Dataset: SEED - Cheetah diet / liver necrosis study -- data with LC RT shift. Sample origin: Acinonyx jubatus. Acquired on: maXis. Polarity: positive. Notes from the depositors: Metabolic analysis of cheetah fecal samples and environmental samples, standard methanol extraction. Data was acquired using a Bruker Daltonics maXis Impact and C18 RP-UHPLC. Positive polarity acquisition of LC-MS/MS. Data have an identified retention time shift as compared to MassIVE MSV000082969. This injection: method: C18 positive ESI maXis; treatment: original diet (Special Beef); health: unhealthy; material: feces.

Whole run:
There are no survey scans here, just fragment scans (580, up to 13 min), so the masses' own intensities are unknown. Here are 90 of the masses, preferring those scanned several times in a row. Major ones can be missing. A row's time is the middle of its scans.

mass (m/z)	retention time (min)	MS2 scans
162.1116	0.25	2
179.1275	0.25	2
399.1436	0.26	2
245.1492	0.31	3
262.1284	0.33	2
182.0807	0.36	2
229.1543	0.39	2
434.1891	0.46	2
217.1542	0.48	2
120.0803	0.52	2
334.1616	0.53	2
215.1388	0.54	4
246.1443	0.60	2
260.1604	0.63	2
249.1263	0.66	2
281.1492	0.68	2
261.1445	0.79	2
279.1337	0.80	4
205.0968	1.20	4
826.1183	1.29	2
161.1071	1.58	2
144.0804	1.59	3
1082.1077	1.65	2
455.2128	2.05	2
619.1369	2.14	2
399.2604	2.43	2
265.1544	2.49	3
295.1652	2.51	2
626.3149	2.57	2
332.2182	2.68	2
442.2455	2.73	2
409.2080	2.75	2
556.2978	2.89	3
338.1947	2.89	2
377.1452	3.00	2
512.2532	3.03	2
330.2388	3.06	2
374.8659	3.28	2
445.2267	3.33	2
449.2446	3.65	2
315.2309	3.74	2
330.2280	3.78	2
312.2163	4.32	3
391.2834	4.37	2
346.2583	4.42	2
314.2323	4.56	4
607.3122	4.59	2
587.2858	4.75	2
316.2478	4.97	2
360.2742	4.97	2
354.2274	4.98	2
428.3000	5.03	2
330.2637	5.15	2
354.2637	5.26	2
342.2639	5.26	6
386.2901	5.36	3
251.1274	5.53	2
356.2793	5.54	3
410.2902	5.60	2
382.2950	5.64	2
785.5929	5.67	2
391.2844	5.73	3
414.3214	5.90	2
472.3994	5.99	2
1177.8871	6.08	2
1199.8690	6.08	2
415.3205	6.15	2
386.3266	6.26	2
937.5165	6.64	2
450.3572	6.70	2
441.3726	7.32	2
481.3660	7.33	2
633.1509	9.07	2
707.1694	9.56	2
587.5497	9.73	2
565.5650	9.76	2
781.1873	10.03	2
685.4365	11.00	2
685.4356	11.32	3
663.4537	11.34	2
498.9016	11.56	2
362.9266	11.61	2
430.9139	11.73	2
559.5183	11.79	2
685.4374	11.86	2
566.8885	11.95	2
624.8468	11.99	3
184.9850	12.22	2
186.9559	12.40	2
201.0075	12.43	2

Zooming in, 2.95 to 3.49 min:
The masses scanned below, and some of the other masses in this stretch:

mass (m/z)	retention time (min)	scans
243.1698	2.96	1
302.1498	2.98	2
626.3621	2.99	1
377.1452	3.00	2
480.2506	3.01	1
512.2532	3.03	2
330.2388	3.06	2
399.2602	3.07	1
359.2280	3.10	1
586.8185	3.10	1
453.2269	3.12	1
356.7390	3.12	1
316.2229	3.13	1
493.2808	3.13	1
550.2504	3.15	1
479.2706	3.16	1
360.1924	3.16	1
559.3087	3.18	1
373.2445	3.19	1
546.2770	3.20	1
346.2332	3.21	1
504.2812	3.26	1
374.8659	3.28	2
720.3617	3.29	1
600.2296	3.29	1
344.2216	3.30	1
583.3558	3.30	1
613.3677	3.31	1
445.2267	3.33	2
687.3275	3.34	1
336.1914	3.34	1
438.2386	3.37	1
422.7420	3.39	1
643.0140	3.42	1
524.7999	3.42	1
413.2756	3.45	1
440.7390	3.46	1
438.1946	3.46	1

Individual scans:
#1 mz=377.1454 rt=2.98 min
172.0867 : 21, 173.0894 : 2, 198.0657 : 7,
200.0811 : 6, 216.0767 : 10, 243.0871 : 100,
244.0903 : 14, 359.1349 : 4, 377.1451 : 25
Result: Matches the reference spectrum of Riboflavin. Formula C17H20N4O6, ion [M+H]+, structure Cc1cc2nc3c(=O)[nH]c(=O)nc-3n(CC(O)C(O)C(O)CO)c2cc1C.

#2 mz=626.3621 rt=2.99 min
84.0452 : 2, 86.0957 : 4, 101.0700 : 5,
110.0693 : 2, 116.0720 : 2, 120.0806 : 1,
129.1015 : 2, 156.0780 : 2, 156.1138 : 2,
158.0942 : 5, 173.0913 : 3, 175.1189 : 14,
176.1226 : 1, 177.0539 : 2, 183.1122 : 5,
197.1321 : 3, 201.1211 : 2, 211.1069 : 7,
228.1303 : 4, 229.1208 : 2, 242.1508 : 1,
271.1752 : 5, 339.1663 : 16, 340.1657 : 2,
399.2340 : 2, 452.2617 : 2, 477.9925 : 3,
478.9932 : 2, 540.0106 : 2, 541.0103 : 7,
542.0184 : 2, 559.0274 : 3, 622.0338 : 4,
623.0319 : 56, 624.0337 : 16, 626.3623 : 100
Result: By mass alone: 173.0913 C7H13N2O3+, 101.0700 C4H9N2O+, 86.0957 C5H12N+. No confident formula. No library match.

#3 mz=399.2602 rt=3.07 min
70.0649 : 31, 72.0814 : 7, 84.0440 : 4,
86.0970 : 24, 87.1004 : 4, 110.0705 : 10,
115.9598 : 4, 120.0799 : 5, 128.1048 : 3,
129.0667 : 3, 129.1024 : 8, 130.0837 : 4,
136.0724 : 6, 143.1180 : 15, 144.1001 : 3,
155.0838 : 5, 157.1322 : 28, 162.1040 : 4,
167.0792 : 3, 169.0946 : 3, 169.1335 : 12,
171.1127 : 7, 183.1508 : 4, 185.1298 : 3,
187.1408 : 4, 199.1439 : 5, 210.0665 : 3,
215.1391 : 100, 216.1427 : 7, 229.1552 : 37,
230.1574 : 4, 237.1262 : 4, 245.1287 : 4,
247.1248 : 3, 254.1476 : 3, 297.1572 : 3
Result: Likely formula C19H34N4O5 ([M+H]+, ion C19H35N4O5+). Likely class: Polypeptides.
Ranked candidates for C19H34N4O5 [M+H]+: CCC(C)C(NC(=O)C1CCCN1C(=O)C(NC(=O)C(C)N)C(C)C)C(=O)O: 0.08; CCC(C)C(NC(=O)C(C)N)C(=O)N1CCCC1C(=O)NC(C(=O)O)C(C)C (in silico): 0.06; CC(C)CC(NC(=O)C(C)N)C(=O)N1CCCC1C(=O)NC(C(=O)O)C(C)C (in silico): 0.04; other: 0.82

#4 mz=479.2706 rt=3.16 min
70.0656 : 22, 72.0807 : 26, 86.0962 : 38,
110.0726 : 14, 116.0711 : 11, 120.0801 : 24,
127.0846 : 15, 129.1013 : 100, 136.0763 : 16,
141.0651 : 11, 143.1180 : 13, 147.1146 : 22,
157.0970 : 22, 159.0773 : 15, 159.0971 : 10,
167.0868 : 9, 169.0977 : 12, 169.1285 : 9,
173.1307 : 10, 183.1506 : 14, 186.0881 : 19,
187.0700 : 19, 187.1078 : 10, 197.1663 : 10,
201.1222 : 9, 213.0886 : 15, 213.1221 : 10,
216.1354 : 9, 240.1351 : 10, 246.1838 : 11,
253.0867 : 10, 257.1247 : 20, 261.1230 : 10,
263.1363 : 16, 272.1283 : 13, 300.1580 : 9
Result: By mass alone: 157.0970 C7H13N2O2+, 120.0801 C8H10N+, 86.0962 C5H12N+, 72.0807 C4H10N+, 70.0656 C4H8N+. No confident formula. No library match.

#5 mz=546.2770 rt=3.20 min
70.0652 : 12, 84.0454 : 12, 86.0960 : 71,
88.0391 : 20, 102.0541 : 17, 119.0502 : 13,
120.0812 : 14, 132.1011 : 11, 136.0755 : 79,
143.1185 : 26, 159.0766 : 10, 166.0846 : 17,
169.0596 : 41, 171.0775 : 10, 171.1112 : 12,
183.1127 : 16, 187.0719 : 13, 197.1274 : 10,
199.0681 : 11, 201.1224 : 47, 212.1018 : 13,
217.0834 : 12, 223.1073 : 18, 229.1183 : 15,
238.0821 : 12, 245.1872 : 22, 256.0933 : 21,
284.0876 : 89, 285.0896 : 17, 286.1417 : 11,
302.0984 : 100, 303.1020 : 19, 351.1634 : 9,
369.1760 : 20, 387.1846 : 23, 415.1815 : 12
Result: Tentative composition C23H40N5O10+.

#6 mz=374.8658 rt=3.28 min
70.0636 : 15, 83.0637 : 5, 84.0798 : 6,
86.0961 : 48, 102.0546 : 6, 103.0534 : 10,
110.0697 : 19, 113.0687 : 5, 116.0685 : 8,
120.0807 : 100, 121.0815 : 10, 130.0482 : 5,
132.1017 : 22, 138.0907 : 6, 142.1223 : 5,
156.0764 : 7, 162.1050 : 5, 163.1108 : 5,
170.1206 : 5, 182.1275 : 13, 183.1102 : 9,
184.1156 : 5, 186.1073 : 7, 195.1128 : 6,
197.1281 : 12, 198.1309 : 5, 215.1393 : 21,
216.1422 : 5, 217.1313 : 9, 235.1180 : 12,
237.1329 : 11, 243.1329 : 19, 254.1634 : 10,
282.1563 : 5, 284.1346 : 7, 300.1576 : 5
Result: By mass alone: 132.1017 C6H14NO2+, 120.0807 C8H10N+, 103.0534 C8H7+, 102.0546 C4H8NO2+, 86.0961 C5H12N+. No confident formula. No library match.

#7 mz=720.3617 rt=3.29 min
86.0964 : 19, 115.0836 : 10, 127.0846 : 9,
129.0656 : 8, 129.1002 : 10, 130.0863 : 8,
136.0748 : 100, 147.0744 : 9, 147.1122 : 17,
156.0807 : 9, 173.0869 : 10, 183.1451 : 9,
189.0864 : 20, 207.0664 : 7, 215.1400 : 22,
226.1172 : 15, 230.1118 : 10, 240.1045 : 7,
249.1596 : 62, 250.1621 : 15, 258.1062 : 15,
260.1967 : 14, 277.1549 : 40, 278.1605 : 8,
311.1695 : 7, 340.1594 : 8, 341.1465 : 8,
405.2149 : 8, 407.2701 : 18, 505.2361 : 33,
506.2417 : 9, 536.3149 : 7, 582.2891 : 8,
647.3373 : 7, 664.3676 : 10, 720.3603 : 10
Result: By mass alone: 156.0807 C11H10N+, 147.1122 C6H15N2O2+, 130.0863 C6H12NO2+, 129.0656 C5H9N2O2+, 86.0964 C5H12N+. No confident formula. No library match.

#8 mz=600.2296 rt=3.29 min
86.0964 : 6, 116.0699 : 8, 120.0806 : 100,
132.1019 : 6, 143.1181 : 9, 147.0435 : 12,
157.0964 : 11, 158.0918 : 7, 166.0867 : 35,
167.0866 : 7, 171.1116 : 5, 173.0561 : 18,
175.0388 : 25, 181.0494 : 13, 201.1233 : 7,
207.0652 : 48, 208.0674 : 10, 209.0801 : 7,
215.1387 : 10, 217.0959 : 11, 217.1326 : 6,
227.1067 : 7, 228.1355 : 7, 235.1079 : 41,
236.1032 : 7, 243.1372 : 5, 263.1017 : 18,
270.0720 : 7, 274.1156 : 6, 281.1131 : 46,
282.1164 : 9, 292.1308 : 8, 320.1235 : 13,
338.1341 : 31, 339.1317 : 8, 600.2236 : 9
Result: Likely formula C28H33N5O10 ([M+H]+, ion C28H34N5O10+).
Ranked candidates for C28H33N5O10 [M+H]+: NC(Cc1ccccc1)C(=O)NC(CC(=O)O)C(=O)NCC(=O)NC(CC(=O)O)C(=O)NC(Cc1ccccc1)C(=O)O (in silico): 0.12; NC(Cc1ccccc1)C(=O)NCC(=O)NC(CC(=O)O)C(=O)NC(CC(=O)O)C(=O)NC(Cc1ccccc1)C(=O)O (in silico): 0.09; other: 0.79

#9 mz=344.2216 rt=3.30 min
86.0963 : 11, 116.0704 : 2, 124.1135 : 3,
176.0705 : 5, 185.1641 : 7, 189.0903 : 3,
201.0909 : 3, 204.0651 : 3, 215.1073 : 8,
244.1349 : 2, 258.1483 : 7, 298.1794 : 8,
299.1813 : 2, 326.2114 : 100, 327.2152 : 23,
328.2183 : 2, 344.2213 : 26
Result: Ion formula C21H30NO3+; adduct and structure open.

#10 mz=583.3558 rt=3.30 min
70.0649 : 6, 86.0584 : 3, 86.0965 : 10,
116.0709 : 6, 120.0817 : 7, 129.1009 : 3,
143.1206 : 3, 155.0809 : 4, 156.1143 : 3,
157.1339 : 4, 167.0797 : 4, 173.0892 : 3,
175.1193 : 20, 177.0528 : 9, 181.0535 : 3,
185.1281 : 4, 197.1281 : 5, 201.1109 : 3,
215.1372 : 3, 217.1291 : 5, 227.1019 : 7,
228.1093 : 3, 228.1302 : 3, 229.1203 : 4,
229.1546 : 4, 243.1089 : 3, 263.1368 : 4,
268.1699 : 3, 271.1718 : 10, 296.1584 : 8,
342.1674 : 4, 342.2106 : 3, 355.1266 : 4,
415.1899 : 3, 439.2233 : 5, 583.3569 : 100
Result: By mass alone: 116.0709 C5H10NO2+, 86.0965 C5H12N+, 70.0649 C4H8N+. No confident formula. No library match.

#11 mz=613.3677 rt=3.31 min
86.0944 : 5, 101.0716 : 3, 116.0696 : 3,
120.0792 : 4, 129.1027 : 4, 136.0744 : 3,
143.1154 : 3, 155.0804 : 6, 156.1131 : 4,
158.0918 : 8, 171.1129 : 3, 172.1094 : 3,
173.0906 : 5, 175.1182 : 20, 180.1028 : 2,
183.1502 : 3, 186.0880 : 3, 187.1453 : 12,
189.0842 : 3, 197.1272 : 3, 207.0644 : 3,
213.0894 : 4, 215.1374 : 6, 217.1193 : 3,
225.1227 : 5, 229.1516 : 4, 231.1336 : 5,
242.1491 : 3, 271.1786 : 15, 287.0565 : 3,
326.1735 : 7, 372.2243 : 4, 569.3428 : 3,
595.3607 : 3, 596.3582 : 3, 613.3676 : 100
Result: Likely formula C27H48N8O8 ([M+H]+, ion C27H49N8O8+). Likely class: Polypeptides.

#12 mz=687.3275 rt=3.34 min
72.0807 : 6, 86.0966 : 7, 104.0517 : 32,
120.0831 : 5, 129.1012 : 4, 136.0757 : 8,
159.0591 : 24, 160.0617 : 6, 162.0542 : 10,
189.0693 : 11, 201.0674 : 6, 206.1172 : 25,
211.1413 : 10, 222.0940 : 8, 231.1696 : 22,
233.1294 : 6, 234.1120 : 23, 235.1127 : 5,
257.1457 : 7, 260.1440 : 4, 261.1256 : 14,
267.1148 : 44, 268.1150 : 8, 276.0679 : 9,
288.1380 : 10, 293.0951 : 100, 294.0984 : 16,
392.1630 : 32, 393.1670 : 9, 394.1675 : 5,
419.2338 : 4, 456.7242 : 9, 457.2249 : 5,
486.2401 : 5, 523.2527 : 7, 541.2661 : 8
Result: By mass alone: 136.0757 C8H10NO+, 86.0966 C5H12N+, 72.0807 C4H10N+. No confident formula. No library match.

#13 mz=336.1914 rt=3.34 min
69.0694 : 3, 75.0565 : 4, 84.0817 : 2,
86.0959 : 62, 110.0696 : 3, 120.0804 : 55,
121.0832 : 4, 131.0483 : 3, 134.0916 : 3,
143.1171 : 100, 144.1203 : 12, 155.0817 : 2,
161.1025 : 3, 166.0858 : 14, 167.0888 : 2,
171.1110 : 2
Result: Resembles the [M+H]+ spectrum of Valylphenylalanine (CC(C)C(N)C(=O)NC(Cc1ccccc1)C(=O)O, m/z 265.1547); the precursor differs by +C3H5NO. Formula C17H25N3O4, [M+H]+. The formula is firmer than the structure.

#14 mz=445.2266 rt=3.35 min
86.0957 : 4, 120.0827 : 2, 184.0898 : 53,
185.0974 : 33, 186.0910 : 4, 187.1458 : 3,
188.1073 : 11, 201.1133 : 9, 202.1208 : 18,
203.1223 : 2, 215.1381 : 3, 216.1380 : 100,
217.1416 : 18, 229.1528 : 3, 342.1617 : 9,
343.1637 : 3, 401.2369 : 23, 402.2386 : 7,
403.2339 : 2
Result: Neutral losses: CO2 to 401.2369. Ranked ion formulas (unconfirmed): C23H33N4O3S+, score 0.25. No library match.

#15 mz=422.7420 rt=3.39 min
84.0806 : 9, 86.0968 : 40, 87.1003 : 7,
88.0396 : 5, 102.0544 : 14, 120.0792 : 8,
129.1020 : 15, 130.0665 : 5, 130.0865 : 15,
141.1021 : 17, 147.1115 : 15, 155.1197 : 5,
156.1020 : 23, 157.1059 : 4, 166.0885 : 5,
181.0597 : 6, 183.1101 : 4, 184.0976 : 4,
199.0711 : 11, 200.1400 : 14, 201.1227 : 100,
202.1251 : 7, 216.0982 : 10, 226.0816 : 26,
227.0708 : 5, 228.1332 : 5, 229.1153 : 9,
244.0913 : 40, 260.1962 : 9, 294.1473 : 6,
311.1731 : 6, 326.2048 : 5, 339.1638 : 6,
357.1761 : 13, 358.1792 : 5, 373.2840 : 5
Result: By mass alone: 156.1020 C8H14NO2+, 141.1021 C7H13N2O+, 130.0865 C6H12NO2+, 129.1020 C6H13N2O+, 86.0968 C5H12N+. No confident formula. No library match.

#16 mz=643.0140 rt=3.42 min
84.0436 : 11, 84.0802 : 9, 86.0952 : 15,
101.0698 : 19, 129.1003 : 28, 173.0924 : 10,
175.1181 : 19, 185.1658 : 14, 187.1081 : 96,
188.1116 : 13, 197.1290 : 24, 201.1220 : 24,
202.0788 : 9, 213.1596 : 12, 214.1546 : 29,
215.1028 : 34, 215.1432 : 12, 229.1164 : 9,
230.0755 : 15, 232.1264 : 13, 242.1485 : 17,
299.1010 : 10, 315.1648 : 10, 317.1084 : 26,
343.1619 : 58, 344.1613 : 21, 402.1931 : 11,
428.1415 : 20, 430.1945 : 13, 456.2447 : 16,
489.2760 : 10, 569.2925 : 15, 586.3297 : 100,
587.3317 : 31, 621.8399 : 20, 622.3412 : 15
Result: By mass alone: 101.0698 C4H9N2O+, 84.0802 C5H10N+, 84.0436 C4H6NO+. No confident formula. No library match.

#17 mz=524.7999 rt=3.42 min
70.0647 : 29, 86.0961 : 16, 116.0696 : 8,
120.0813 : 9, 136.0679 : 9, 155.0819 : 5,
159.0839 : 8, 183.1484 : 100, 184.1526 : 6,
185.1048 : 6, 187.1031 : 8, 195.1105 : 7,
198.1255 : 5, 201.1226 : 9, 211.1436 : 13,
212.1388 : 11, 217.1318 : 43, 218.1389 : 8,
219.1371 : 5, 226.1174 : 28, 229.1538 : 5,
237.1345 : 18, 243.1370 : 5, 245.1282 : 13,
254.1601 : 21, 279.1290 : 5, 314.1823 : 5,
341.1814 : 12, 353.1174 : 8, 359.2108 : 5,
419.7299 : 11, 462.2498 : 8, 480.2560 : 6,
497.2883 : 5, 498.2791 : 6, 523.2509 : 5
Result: By mass alone: 116.0696 C5H10NO2+, 86.0961 C5H12N+, 70.0647 C4H8N+. No confident formula. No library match.

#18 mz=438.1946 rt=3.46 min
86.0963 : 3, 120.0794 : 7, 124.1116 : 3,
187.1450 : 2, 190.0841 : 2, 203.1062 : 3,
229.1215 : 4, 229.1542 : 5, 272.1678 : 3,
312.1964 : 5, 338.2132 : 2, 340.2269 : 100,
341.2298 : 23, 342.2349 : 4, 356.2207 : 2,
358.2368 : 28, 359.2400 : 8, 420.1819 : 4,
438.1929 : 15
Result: Neutral losses: SO3 to 358.2368. Tentative composition C22H32NO6S+.

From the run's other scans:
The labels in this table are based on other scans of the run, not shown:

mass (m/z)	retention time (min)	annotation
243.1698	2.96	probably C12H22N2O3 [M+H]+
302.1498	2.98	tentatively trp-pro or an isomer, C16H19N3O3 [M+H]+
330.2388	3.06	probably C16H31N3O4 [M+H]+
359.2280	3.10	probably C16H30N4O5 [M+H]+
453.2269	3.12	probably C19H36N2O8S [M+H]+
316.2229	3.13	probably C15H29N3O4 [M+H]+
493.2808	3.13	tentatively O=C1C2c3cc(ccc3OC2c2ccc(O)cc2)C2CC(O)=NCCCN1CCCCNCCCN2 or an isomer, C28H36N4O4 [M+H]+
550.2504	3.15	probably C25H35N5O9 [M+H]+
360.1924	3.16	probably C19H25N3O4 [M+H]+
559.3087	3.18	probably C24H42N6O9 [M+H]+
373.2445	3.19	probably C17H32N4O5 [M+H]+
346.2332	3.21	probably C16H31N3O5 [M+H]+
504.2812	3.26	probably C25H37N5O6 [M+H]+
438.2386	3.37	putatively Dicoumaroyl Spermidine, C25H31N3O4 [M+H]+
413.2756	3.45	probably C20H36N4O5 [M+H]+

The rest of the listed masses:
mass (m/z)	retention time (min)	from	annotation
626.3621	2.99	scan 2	unknown
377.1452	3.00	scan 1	putatively Riboflavin, C17H20N4O6 [M+H]+
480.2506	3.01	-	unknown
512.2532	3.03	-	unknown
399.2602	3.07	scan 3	probably C19H34N4O5 [M+H]+
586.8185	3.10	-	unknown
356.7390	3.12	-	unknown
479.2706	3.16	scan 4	unknown
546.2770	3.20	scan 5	tentatively C23H40N5O10+
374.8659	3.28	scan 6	unknown
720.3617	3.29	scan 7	unknown
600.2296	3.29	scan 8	probably C28H33N5O10 [M+H]+
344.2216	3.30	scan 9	C21H30NO3+
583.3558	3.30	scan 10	unknown
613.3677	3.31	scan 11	probably C27H48N8O8 [M+H]+
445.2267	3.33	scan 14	unknown
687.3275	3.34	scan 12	unknown
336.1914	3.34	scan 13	probably C17H25N3O4 [M+H]+
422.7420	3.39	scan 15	unknown
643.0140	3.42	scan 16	unknown
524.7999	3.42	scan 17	unknown
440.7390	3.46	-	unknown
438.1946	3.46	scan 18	tentatively C22H32NO6S+